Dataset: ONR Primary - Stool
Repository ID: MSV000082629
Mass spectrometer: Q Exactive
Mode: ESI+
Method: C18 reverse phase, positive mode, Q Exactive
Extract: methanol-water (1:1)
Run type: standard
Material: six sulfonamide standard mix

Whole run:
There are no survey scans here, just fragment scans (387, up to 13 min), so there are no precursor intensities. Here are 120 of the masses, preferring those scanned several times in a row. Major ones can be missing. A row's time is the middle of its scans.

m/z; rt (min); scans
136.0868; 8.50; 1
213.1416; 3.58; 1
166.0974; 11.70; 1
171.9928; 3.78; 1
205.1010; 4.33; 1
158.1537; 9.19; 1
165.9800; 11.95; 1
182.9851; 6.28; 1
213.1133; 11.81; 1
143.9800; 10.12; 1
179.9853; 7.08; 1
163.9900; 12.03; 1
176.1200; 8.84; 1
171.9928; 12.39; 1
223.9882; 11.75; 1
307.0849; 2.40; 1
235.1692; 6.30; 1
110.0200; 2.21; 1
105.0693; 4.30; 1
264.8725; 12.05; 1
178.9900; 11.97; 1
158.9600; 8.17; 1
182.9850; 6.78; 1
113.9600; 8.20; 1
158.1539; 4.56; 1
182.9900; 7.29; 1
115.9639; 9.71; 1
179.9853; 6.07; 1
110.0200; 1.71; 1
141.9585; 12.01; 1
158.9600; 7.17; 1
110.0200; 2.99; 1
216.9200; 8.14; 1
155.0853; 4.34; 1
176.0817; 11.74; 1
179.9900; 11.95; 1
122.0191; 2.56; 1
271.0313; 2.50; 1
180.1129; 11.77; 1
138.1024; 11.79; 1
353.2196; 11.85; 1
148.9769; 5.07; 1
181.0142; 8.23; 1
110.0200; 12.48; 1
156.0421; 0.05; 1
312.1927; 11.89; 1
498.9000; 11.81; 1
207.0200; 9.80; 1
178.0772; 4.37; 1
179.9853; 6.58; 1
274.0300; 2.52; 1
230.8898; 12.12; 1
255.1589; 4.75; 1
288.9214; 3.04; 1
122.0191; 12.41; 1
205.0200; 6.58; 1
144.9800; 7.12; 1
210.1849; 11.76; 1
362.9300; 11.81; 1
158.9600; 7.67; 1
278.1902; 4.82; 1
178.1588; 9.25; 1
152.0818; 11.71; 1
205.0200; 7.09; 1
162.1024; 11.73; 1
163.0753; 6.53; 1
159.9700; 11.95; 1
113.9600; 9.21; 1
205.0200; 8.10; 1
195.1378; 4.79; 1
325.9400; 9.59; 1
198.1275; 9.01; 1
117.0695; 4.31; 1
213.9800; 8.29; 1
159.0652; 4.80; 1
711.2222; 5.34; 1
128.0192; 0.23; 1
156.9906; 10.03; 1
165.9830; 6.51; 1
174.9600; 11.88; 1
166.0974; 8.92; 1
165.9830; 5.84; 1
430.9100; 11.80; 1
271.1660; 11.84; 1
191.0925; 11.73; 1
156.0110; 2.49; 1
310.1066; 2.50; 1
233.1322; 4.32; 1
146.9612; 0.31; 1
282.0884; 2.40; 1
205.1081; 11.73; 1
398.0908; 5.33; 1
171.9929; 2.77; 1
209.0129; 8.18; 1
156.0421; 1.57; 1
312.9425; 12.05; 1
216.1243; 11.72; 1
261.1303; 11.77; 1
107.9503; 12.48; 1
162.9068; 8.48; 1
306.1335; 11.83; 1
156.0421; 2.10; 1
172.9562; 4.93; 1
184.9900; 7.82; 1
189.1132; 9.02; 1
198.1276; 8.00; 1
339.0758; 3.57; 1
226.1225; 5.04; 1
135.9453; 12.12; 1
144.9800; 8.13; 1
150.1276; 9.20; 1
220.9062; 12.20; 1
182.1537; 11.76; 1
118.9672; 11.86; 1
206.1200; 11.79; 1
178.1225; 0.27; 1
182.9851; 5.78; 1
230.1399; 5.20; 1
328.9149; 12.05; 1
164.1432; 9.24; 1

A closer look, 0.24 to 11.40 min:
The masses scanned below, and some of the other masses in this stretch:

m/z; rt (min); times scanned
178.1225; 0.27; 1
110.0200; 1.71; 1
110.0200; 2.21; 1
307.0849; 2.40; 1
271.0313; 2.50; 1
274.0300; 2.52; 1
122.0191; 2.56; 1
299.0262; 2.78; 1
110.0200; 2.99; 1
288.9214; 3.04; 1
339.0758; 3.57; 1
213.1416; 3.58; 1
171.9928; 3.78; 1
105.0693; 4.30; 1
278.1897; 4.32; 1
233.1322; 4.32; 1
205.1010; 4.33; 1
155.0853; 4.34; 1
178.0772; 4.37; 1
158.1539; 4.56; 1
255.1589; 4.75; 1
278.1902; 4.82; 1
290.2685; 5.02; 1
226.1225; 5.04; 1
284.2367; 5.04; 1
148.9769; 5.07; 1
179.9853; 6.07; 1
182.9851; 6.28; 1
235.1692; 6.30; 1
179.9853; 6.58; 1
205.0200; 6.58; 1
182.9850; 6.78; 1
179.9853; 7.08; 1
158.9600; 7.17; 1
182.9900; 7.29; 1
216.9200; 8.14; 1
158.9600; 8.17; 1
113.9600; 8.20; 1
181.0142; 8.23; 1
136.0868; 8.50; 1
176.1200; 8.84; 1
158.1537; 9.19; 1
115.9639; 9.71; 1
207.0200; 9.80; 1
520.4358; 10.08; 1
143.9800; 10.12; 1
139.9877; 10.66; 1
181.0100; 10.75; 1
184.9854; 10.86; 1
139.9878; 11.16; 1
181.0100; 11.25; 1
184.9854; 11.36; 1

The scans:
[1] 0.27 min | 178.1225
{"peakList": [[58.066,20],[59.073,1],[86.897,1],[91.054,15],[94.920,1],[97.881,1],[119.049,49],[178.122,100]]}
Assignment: Composition C11H16NO+; not identified further. Class: Benzene and substituted derivatives.
Assigned peaks:
58.066: C3H8N+
91.054: C7H7+
119.049: C8H7O+
178.122: precursor
Candidates for C11H16NO [M]+, with the chance of each:
(3-formylphenyl)methyl-trimethylazanium, C[N+](C)(C)Cc1cccc(C=O)c1 0.24
(2-formylphenyl)methyl-trimethylazanium, C[N+](C)(C)Cc1ccccc1C=O 0.24
trimethyl(phenacyl)azanium, C[N+](C)(C)CC(=O)c1ccccc1 0.16
(4-formylphenyl)methyl-trimethylazanium, C[N+](C)(C)Cc1ccc(C=O)cc1 0.04
something else 0.32

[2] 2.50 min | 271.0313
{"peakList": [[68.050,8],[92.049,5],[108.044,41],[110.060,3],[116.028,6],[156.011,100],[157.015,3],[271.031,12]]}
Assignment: Putatively sulfamethizole (C9H10N4O2S2, [M+H]+): Cc1nnc(NS(=O)(=O)c2ccc(N)cc2)s1. Compound class: Benzenoids > Benzene and substituted derivatives.
Assigned peaks:
92.049: C6H6N+
108.044: C6H6NO+
110.060: C6H8NO+
116.028: C3H6N3S+
156.011: C6H6NO2S+
271.031: precursor

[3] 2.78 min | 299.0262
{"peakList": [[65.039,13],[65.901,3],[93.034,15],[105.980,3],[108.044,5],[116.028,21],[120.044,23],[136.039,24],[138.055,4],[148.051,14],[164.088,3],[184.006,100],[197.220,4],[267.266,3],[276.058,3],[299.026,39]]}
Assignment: Likely formula C10H10N4O3S2 ([M+H]+, ion C10H11N4O3S2+). Class: Benzene and substituted derivatives.
Assigned peaks:
65.039: C5H5+
93.034: C6H5O+
108.044: C6H6NO+
116.028: C3H6N3S+
120.044: C7H6NO+
136.039: C7H6NO2+
148.051: C7H6N3O+
184.006: C7H6NO3S+
299.026: precursor
Candidates for C10H10N4O3S2 [M+H]+, with the chance of each:
Cc1nnc(NS(=O)(=O)c2ccc(NC=O)cc2)s1 (in silico) 0.22
something else 0.78

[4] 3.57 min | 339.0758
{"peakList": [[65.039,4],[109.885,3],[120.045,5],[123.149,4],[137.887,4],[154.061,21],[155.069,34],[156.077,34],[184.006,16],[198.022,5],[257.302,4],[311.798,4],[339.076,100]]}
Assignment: Likely formula C13H14N4O5S ([M+H]+, ion C13H15N4O5S+). Class: Benzene and substituted derivatives.
Assigned peaks:
65.039: C5H5+
120.045: C7H6NO+
154.061: C6H8N3O2+
155.069: C6H9N3O2+•
156.077: C6H10N3O2+
184.006: C7H6NO3S+
198.022: C8H8NO3S+
339.076: precursor
Candidates for C13H14N4O5S [M+H]+, with the chance of each:
COc1cc(NS(=O)(=O)c2ccc(NC=O)cc2)nc(OC)n1 0.48
COc1cc(OC)nc(NS(=O)(=O)c2ccc(NC=O)cc2)n1 (in silico) 0.07
something else 0.45

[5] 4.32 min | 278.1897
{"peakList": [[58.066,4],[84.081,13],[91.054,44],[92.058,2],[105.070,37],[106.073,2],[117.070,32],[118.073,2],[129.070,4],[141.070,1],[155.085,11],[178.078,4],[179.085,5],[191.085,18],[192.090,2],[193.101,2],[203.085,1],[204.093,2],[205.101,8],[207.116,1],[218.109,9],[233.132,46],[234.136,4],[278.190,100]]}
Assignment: C20H23N, seen as [M+H]+. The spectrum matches Amitriptyline, c12ccccc1C(=CCCN(C)C)c1ccccc1CC2 (MSI level 2). Compound class: Dibenzocycloheptenes.
Assigned peaks:
58.066: C3H8N+ dimethyliminium
84.081: C5H10N+
91.054: C7H7+ benzyl/tropylium
105.070: C8H9+
117.070: C9H9+
129.070: C10H9+
141.070: C11H9+
155.085: C12H11+
179.085: C14H11+
191.085: C15H11+
193.101: C15H13+
205.101: C16H13+
207.116: C16H15+
218.109: C17H14+•
233.132: C18H17+
278.190: precursor

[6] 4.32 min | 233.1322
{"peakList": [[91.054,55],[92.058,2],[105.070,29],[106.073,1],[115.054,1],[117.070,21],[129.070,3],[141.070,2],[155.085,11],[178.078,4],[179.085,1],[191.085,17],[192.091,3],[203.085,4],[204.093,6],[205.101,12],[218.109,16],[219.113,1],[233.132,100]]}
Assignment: Composition C18H17+; not identified further.
Assigned peaks:
91.054: C7H7+
105.070: C8H9+
117.070: C9H9+
129.070: C10H9+
155.085: C12H11+
191.085: C15H11+
203.085: C16H11+
204.093: C16H12+•
205.101: C16H13+
218.109: C17H14+•
233.132: precursor

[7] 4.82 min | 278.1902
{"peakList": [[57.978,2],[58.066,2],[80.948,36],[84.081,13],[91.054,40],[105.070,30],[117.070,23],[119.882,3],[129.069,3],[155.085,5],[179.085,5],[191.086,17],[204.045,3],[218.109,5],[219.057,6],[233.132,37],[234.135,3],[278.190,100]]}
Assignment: Composition C20H24N+; not identified further. Class: Dibenzocycloheptenes.
Assigned peaks:
58.066: C3H8N+
84.081: C5H10N+
91.054: C7H7+
105.070: C8H9+
117.070: C9H9+
129.069: C10H9+
155.085: C12H11+
179.085: C14H11+
191.086: C15H11+
218.109: C17H14+•
233.132: C18H17+
278.190: precursor

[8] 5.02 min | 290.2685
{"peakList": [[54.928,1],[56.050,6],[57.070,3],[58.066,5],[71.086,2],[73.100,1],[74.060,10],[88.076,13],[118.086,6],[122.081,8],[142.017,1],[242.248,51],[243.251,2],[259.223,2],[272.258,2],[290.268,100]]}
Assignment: Likely formula C16H35NO3 ([M+H]+, ion C16H36NO3+). Class: Organonitrogen compounds.
Assigned peaks:
56.050: C3H6N+
57.070: C4H9+
58.066: C3H8N+
71.086: C5H11+
74.060: C3H8NO+
88.076: C4H10NO+
118.086: C5H12NO2+
122.081: C4H12NO3+
242.248: C15H32NO+
290.268: precursor
Candidates for C16H35NO3 [M+H]+, with the chance of each:
N,N-bis(2-hydroxyethyl)dodecan-1-amine oxide, CCCCCCCCCCCC[N+]([O-])(CCO)CCO 0.49
something else 0.51

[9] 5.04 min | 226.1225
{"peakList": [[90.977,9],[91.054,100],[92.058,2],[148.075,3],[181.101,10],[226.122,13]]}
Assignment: Composition C15H16NO+; not identified further.
Assigned peaks:
91.054: C7H7+
181.101: C14H13+
226.122: precursor

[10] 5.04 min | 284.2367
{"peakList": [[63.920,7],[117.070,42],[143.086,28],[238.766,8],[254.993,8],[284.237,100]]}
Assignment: Composition C20H30N+; not identified further.
Assigned peaks:
117.070: C9H9+
143.086: C11H11+
284.237: precursor

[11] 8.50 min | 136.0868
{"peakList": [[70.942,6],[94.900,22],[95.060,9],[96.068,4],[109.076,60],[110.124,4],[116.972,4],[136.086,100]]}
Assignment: Composition C7H10N3+; not identified further.
Assigned peaks:
95.060: C5H7N2+
109.076: C6H9N2+
136.086: precursor

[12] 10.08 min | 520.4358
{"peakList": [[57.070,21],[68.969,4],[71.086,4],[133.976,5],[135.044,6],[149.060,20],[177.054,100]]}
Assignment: Likely formula C32H54O4 ([M+NH4]+, ion C32H58NO4+).
Assigned peaks:
57.070: C4H9+
71.086: C5H11+
135.044: C8H7O2+
149.060: C9H9O2+
177.054: C10H9O3+

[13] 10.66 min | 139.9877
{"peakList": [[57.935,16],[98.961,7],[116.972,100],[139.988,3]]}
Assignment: Likely inorganic or metal-containing ion.

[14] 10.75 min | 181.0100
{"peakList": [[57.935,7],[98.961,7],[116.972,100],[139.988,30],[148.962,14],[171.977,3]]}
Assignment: Likely inorganic or metal-containing ion.

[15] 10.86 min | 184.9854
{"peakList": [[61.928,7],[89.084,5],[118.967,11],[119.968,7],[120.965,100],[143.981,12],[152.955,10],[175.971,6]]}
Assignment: Likely inorganic or metal-containing ion.

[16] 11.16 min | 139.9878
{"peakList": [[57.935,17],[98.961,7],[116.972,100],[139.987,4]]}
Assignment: Likely inorganic or metal-containing ion.

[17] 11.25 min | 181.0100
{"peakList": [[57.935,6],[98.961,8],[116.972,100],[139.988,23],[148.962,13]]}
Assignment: Likely inorganic or metal-containing ion.

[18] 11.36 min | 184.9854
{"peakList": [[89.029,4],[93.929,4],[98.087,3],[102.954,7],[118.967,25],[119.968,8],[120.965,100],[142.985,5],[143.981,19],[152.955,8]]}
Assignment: Likely inorganic or metal-containing ion.

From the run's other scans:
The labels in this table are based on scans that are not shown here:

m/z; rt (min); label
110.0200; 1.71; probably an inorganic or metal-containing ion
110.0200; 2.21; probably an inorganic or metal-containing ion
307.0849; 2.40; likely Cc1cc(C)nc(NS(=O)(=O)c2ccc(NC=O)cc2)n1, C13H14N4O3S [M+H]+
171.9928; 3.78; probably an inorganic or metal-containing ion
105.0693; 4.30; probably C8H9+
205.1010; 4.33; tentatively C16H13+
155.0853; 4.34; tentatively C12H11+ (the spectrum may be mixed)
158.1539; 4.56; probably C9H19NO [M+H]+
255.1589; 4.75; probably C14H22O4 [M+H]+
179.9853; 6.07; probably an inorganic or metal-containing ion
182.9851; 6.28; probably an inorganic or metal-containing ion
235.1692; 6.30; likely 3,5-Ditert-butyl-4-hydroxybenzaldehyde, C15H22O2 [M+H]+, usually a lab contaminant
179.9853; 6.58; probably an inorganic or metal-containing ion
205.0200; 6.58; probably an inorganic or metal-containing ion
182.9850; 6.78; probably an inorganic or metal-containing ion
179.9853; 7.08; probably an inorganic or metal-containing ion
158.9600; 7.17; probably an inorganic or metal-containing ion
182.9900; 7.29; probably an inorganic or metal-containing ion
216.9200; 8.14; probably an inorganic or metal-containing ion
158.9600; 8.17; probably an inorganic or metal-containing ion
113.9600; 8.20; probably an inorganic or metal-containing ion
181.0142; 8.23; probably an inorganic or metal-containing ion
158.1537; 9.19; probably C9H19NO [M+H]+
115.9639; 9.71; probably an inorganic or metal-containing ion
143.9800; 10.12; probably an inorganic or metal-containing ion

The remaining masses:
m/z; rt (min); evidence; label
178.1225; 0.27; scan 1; C11H16NO+
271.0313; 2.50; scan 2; putatively sulfamethizole, C9H10N4O2S2 [M+H]+, often an added standard
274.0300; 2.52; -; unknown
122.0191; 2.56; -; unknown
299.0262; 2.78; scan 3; probably C10H10N4O3S2 [M+H]+
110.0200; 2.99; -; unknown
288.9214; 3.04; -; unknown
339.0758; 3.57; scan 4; probably C13H14N4O5S [M+H]+
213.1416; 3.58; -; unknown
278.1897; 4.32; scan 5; putatively Amitriptyline, C20H23N [M+H]+
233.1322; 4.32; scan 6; C18H17+
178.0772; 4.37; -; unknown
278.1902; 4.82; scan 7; C20H24N+
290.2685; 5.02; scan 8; probably C16H35NO3 [M+H]+
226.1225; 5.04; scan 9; C15H16NO+
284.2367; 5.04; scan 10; C20H30N+
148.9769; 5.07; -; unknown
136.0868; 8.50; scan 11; C7H10N3+
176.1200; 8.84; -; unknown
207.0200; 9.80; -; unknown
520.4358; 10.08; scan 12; probably C32H54O4 [M+NH4]+
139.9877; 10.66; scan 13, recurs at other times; probably an inorganic or metal-containing ion (perhaps background, or a peak's tail)
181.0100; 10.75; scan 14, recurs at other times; probably an inorganic or metal-containing ion (perhaps background, or a peak's tail)
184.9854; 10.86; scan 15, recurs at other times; probably an inorganic or metal-containing ion (perhaps background, or a peak's tail)
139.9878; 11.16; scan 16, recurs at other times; probably an inorganic or metal-containing ion (perhaps background, or a peak's tail)
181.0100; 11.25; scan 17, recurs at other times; probably an inorganic or metal-containing ion (perhaps background, or a peak's tail)
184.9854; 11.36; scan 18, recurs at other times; probably an inorganic or metal-containing ion (perhaps background, or a peak's tail)